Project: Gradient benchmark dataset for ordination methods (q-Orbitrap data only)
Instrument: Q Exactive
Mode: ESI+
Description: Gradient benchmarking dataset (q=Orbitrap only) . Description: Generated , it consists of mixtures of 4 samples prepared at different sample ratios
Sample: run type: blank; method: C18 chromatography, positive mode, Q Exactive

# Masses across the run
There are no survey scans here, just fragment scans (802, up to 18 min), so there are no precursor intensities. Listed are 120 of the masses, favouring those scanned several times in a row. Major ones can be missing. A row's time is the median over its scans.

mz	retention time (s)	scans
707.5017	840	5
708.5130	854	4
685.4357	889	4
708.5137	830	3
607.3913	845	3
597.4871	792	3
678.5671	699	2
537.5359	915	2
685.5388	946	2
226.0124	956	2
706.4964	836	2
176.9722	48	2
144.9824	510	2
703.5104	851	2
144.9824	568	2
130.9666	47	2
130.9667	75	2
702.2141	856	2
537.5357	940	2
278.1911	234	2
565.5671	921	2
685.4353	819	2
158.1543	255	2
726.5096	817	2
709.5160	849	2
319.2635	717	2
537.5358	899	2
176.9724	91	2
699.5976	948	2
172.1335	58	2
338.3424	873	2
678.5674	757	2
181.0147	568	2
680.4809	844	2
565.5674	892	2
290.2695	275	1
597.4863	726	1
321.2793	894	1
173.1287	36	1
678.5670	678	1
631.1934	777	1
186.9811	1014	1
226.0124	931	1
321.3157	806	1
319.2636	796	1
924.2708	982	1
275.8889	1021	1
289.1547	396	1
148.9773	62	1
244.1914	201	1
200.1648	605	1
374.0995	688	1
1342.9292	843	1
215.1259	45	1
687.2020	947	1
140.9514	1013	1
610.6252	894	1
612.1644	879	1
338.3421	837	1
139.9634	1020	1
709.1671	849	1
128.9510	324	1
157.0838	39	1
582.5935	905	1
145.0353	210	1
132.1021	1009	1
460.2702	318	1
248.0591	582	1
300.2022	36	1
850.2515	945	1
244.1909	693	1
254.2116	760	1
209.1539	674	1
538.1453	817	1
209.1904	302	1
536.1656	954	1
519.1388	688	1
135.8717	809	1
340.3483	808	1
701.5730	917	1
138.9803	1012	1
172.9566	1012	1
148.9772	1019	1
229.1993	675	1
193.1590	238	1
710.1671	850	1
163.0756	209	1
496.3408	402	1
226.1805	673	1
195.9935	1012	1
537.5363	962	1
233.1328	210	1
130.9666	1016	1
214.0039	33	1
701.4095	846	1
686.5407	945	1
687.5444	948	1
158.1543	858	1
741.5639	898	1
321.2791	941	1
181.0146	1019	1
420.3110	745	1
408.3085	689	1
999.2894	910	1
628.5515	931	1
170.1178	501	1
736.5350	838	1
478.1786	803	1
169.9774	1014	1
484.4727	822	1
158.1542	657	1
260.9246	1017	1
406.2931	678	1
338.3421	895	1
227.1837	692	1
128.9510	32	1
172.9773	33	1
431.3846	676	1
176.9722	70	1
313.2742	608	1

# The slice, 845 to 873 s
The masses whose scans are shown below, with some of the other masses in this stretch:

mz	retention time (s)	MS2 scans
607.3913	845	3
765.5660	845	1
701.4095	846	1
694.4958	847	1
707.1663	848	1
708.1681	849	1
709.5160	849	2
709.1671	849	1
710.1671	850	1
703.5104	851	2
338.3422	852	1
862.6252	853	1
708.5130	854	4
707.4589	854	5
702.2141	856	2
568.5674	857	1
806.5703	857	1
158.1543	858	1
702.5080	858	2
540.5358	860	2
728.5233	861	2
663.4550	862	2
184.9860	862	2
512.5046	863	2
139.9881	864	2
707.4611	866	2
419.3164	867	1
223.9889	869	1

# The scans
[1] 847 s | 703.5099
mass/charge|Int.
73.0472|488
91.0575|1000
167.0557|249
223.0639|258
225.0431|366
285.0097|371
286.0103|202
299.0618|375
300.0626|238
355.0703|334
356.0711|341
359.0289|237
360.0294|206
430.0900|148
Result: Reads as siloxane background ion.

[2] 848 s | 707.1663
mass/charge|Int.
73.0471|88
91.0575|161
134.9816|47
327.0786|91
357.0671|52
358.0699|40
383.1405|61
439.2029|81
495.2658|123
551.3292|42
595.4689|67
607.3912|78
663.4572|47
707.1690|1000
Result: No confident formula. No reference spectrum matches.

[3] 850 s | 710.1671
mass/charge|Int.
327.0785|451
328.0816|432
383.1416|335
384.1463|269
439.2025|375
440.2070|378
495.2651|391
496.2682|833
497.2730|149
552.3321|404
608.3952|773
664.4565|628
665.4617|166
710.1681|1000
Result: No confident formula. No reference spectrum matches.

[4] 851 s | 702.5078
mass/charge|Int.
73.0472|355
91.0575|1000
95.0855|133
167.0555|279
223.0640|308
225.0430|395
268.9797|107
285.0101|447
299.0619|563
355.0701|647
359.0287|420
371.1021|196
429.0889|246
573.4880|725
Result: Reads as siloxane background ion.

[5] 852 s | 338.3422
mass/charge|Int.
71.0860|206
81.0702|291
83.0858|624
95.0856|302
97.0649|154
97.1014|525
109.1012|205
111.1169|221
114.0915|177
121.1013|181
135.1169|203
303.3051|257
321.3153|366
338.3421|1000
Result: C22H44NO+; most likely C22H43NO as [M+H]+. No structure assigned.
Assigned peaks:
338.3421 = precursor
321.3153 = C22H41O+ (NH3 lost)
303.3051 = C22H39+ (H2O + NH3 lost)
135.1169 = C10H15+
121.1013 = C9H13+
114.0915 = C6H12NO+
111.1169 = C8H15+
109.1012 = C8H13+
97.1014 = C7H13+
97.0649 = C6H9O+
95.0856 = C7H11+
83.0858 = C6H11+
81.0702 = C6H9+
71.0860 = C5H11+

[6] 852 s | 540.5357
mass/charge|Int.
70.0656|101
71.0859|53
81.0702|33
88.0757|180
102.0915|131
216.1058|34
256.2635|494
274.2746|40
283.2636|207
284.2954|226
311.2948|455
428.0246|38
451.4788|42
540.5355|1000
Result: The ion is C34H70NO3+.
Assigned peaks:
540.5355 = precursor
311.2948 = C20H39O2+
284.2954 = C18H38NO+
283.2636 = C18H35O2+
274.2746 = C16H36NO2+
256.2635 = C16H34NO+
102.0915 = C5H12NO+
88.0757 = C4H10NO+
81.0702 = C6H9+
71.0859 = C5H11+
70.0656 = C4H8N+

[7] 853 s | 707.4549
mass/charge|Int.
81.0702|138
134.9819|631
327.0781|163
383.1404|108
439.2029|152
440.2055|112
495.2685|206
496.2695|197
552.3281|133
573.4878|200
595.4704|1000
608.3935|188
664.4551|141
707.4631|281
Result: Low-mass fragments fit 81.0702 C6H9+. No confident formula. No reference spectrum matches.

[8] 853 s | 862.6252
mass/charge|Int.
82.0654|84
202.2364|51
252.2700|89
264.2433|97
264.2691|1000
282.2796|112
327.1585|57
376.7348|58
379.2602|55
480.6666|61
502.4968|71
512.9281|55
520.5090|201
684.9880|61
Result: C46H88NO13+; most likely C46H87NO13 as [M+H]+. No structure assigned.
Assigned peaks:
520.5090 = C34H66NO2+
327.1585 = C20H23O4+
282.2796 = C18H36NO+
264.2691 = C18H34N+
82.0654 = C5H8N+

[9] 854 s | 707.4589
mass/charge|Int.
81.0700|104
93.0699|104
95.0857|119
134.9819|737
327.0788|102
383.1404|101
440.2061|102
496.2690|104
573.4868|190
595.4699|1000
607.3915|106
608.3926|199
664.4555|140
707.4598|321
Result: Low-mass fragments fit 95.0857 C7H11+, 93.0699 C7H9+, 81.0700 C6H9+. No confident formula. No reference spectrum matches.

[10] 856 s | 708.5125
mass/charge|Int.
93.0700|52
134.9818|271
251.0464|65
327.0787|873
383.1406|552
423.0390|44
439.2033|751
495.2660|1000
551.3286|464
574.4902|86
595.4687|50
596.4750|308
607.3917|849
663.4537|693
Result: Neutral losses: C2H7N to 663.4537. Low-mass fragments fit 93.0700 C7H9+. No confident formula. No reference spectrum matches.

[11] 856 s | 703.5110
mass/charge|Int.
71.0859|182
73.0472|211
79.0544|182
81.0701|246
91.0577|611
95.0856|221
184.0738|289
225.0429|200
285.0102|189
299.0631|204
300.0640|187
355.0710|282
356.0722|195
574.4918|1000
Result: The ion is C38H73NO8P+. What was isolated is the M+1 isotope of that ion.

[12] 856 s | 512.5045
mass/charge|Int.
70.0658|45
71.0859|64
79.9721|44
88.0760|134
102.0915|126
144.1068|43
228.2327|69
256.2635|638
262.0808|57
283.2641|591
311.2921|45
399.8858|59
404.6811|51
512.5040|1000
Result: The ion is C32H66NO3+.
Assigned peaks:
512.5040 = precursor
283.2641 = C18H35O2+
256.2635 = C16H34NO+
228.2327 = C14H30NO+
102.0915 = C5H12NO+
88.0760 = C4H10NO+
71.0859 = C5H11+
70.0658 = C4H8N+

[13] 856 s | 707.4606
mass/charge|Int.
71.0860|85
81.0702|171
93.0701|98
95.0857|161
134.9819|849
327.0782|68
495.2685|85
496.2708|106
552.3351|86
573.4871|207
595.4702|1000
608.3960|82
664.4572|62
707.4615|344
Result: Tentative composition C38H69NaO8P+. A better scan would help confirm this.
Ranked candidates for C38H69O8P [M+Na]+:
CCC=CCC=CCC=CCCCCCCCC(=O)OC(COC(=O)CCCCCCCCCCCCCCC)COP(=O)(O)OC (18%)
none of these (82%)
Assigned peaks:
707.4615 = precursor
134.9819 = CH5NaO4P+
95.0857 = C7H11+
93.0701 = C7H9+
81.0702 = C6H9+
71.0860 = C5H11+

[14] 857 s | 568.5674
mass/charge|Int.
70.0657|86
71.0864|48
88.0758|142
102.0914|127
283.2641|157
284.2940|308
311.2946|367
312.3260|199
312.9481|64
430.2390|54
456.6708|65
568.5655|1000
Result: The ion is C36H74NO3+. Class: Fatty Acyls.
Assigned peaks:
568.5655 = precursor
312.3260 = C20H42NO+
311.2946 = C20H39O2+
283.2641 = C18H35O2+
71.0864 = C5H11+

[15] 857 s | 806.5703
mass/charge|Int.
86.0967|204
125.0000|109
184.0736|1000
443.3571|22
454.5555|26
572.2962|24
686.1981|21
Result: Lipid: PC 38:6 (C46H80NO8P, [M+H]+). Sum composition; the individual chains are not resolved.
Assigned peaks:
184.0736 = C5H15NO4P+
125.0000 = C2H6O4P+
86.0967 = C5H12N+

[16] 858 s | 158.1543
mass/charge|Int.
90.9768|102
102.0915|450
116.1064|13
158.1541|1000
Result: C9H20NO+; most likely C9H19NO as [M+H]+. No structure assigned.
Ranked candidates for C9H19NO [M+H]+:
N-(2-methylpropyl)pentanamide, CCCCC(=O)NCC(C)C (10%)
N,2,5-trimethylhexanamide, CNC(=O)C(C)CCC(C)C (3%)
none of these (87%)
Assigned peaks:
158.1541 = precursor
102.0915 = C5H12NO+ (C4H8 lost)

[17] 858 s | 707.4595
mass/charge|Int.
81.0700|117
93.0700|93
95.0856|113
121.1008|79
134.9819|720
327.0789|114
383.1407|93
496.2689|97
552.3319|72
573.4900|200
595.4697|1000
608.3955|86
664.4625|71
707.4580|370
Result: Low-mass fragments fit 121.1008 C9H13+, 95.0856 C7H11+, 93.0700 C7H9+, 81.0700 C6H9+. No confident formula. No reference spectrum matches.

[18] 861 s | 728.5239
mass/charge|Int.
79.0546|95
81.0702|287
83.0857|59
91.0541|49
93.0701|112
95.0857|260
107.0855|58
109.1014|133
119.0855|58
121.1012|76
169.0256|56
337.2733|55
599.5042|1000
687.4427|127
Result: Likely CCCCCC=CCC=CCCCCCCCC(=O)OCC(COP(=O)(O)OC)OC(=O)CCCCCCCC=CCC=CCCCCC or a close isomer (C40H71O8P, [M+NH4]+). Class: Glycerophospholipids.
Assigned peaks:
599.5042 = C39H67O4+
337.2733 = C21H37O3+
169.0256 = C4H10O5P+
121.1012 = C9H13+
119.0855 = C9H11+
109.1014 = C8H13+
107.0855 = C8H11+
95.0857 = C7H11+
93.0701 = C7H9+
91.0541 = C7H7+
83.0857 = C6H11+
81.0702 = C6H9+
79.0546 = C6H7+

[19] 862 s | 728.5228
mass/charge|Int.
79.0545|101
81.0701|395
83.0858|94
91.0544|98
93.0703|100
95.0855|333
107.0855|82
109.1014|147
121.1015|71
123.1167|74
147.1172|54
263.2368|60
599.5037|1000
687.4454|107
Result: Likely CCCCCC=CCC=CCCCCCCCC(=O)OCC(COP(=O)(O)OC)OC(=O)CCCCCCCC=CCC=CCCCCC or a close isomer (C40H71O8P, [M+NH4]+).
Assigned peaks:
599.5037 = C39H67O4+
263.2368 = C18H31O+
147.1172 = C11H15+
123.1167 = C9H15+
121.1015 = C9H13+
109.1014 = C8H13+
107.0855 = C8H11+
95.0855 = C7H11+
93.0703 = C7H9+
91.0544 = C7H7+
83.0858 = C6H11+
81.0701 = C6H9+
79.0545 = C6H7+

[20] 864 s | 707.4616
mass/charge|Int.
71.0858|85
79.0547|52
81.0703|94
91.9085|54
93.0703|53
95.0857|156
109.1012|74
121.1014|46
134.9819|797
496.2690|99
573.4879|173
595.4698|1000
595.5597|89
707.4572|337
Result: C38H69NaO8P+; most likely C38H69O8P as [M+Na]+. No structure assigned.
Assigned peaks:
707.4572 = precursor
573.4879 = C37H65O4+ (CH4NaO4P lost)
134.9819 = CH5NaO4P+
121.1014 = C9H13+
109.1012 = C8H13+
95.0857 = C7H11+
93.0703 = C7H9+
81.0703 = C6H9+
79.0547 = C6H7+
71.0858 = C5H11+

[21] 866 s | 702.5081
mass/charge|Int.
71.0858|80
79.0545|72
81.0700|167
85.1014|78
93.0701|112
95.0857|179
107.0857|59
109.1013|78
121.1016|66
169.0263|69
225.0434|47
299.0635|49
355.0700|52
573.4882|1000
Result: The ion is C38H73NO8P+.
Assigned peaks:
573.4882 = C37H65O4+
169.0263 = C4H10O5P+
121.1016 = C9H13+
109.1013 = C8H13+
107.0857 = C8H11+
95.0857 = C7H11+
93.0701 = C7H9+
85.1014 = C6H13+
81.0700 = C6H9+
79.0545 = C6H7+
71.0858 = C5H11+

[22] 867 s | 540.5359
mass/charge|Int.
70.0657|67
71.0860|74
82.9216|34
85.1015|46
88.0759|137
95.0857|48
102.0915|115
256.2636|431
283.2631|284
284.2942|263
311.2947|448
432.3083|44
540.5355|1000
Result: The ion is C34H70NO3+.
Assigned peaks:
540.5355 = precursor
311.2947 = C20H39O2+
284.2942 = C18H38NO+
283.2631 = C18H35O2+
256.2636 = C16H34NO+
102.0915 = C5H12NO+
95.0857 = C7H11+
88.0759 = C4H10NO+
85.1015 = C6H13+
71.0860 = C5H11+
70.0657 = C4H8N+

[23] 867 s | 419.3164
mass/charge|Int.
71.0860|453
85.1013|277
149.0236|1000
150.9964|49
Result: Likely Diisononyl phthalate, CC(C)CCCCCCOC(=O)c1ccccc1C(=O)OCCCCCCC(C)C or a close isomer (C26H42O4, [M+H]+).
Ranked candidates for C26H42O4 [M+H]+:
Diisononyl phthalate, CC(C)CCCCCCOC(=O)c1ccccc1C(=O)OCCCCCCC(C)C (42%)
Bis(3,5,5-trimethylhexyl) phthalate, CC(CCOC(=O)c1ccccc1C(=O)OCCC(C)CC(C)(C)C)CC(C)(C)C (9%)
bis(2,4-dimethylheptyl) benzene-1,2-dicarboxylate, CCCC(C)CC(C)COC(=O)c1ccccc1C(=O)OCC(C)CC(C)CCC (5%)
Dinonyl phthalate, CCCCCCCCCOC(=O)c1ccccc1C(=O)OCCCCCCCCC (4%)
none of these (40%)
Assigned peaks:
149.0236 = C8H5O3+
85.1013 = C6H13+
71.0860 = C5H11+

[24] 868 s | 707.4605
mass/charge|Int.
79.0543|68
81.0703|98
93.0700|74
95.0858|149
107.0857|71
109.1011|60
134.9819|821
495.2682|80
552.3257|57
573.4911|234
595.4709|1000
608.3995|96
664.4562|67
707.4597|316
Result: C38H69NaO8P+; most likely C38H69O8P as [M+Na]+. No structure assigned.

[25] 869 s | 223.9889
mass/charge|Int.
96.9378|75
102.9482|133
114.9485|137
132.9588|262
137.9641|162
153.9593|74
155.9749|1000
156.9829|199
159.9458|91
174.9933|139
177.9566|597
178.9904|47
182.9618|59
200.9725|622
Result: Reads as inorganic or metal-containing ion.

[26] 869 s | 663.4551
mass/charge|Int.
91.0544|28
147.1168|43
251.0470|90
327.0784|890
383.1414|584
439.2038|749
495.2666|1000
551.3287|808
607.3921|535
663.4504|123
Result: Neutral losses: C4H8 to 607.3921. Formula candidates: C42H64O4P+ 0.54. If right, neutral C42H63O4P, [M+H]+. If C42H64O4P+: assigned ions: 607.3921 C38H56O4P+, 551.3287 C34H48O4P+, 495.2666 C30H40O4P+, 439.2038 C26H32O4P+, 383.1414 C22H24O4P+, 327.0784 C18H16O4P+, 251.0470 C12H12O4P+, 147.1168 C11H15+. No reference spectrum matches.

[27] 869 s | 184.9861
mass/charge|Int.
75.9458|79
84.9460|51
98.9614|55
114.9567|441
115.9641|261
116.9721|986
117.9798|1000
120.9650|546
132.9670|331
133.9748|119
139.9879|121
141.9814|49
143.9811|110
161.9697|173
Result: Reads as inorganic or metal-containing ion.

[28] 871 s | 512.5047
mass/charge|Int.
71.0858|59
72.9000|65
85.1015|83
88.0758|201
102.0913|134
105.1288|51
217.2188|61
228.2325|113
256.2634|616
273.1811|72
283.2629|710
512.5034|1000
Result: The ion is C32H66NO3+.
Assigned peaks:
512.5034 = precursor
283.2629 = C18H35O2+
256.2634 = C16H34NO+
228.2325 = C14H30NO+
102.0913 = C5H12NO+
88.0758 = C4H10NO+
85.1015 = C6H13+
71.0858 = C5H11+

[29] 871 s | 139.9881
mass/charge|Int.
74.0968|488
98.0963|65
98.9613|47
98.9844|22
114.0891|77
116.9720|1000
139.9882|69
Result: Reads as inorganic or metal-containing ion. A better scan would help confirm this.

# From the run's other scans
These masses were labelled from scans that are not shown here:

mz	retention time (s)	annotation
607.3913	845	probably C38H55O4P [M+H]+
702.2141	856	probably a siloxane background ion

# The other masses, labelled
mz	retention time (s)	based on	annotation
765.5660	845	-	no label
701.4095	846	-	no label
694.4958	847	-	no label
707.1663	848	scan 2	no label
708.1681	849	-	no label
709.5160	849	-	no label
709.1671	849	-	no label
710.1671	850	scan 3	no label
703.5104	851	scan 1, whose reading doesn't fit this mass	no label
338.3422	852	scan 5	probably C22H43NO [M+H]+
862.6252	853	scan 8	probably C46H87NO13 [M+H]+
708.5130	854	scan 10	no label
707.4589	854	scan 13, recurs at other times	tentatively C38H69NaO8P+ (perhaps background, or a peak's tail)
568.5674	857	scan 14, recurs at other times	C36H74NO3+ (perhaps background, or a peak's tail)
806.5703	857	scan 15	PC 38:6, C46H80NO8P [M+H]+
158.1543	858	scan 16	probably C9H19NO [M+H]+
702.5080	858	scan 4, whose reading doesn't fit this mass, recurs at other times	no label (perhaps background, or a peak's tail)
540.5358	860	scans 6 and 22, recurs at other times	C34H70NO3+ (perhaps background, or a peak's tail)
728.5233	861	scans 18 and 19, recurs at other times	likely CCCCCC=CCC=CCCCCCCCC(=O)OCC(COP(=O)(O)OC)OC(=O)CCCCCCCC=CCC=CCCCCC or an isomer, C40H71O8P [M+NH4]+ (perhaps background, or a peak's tail)
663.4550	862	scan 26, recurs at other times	no label (perhaps background, or a peak's tail)
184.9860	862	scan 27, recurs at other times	probably an inorganic or metal-containing ion (perhaps background, or a peak's tail)
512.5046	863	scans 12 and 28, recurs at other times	C32H66NO3+ (perhaps background, or a peak's tail)
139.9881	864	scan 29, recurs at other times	probably an inorganic or metal-containing ion (perhaps background, or a peak's tail)
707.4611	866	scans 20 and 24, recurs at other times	probably C38H69O8P [M+Na]+ (perhaps background, or a peak's tail)
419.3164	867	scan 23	likely Diisononyl phthalate or an isomer, C26H42O4 [M+H]+, usually a lab contaminant
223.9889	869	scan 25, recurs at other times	probably an inorganic or metal-containing ion (perhaps background, or a peak's tail)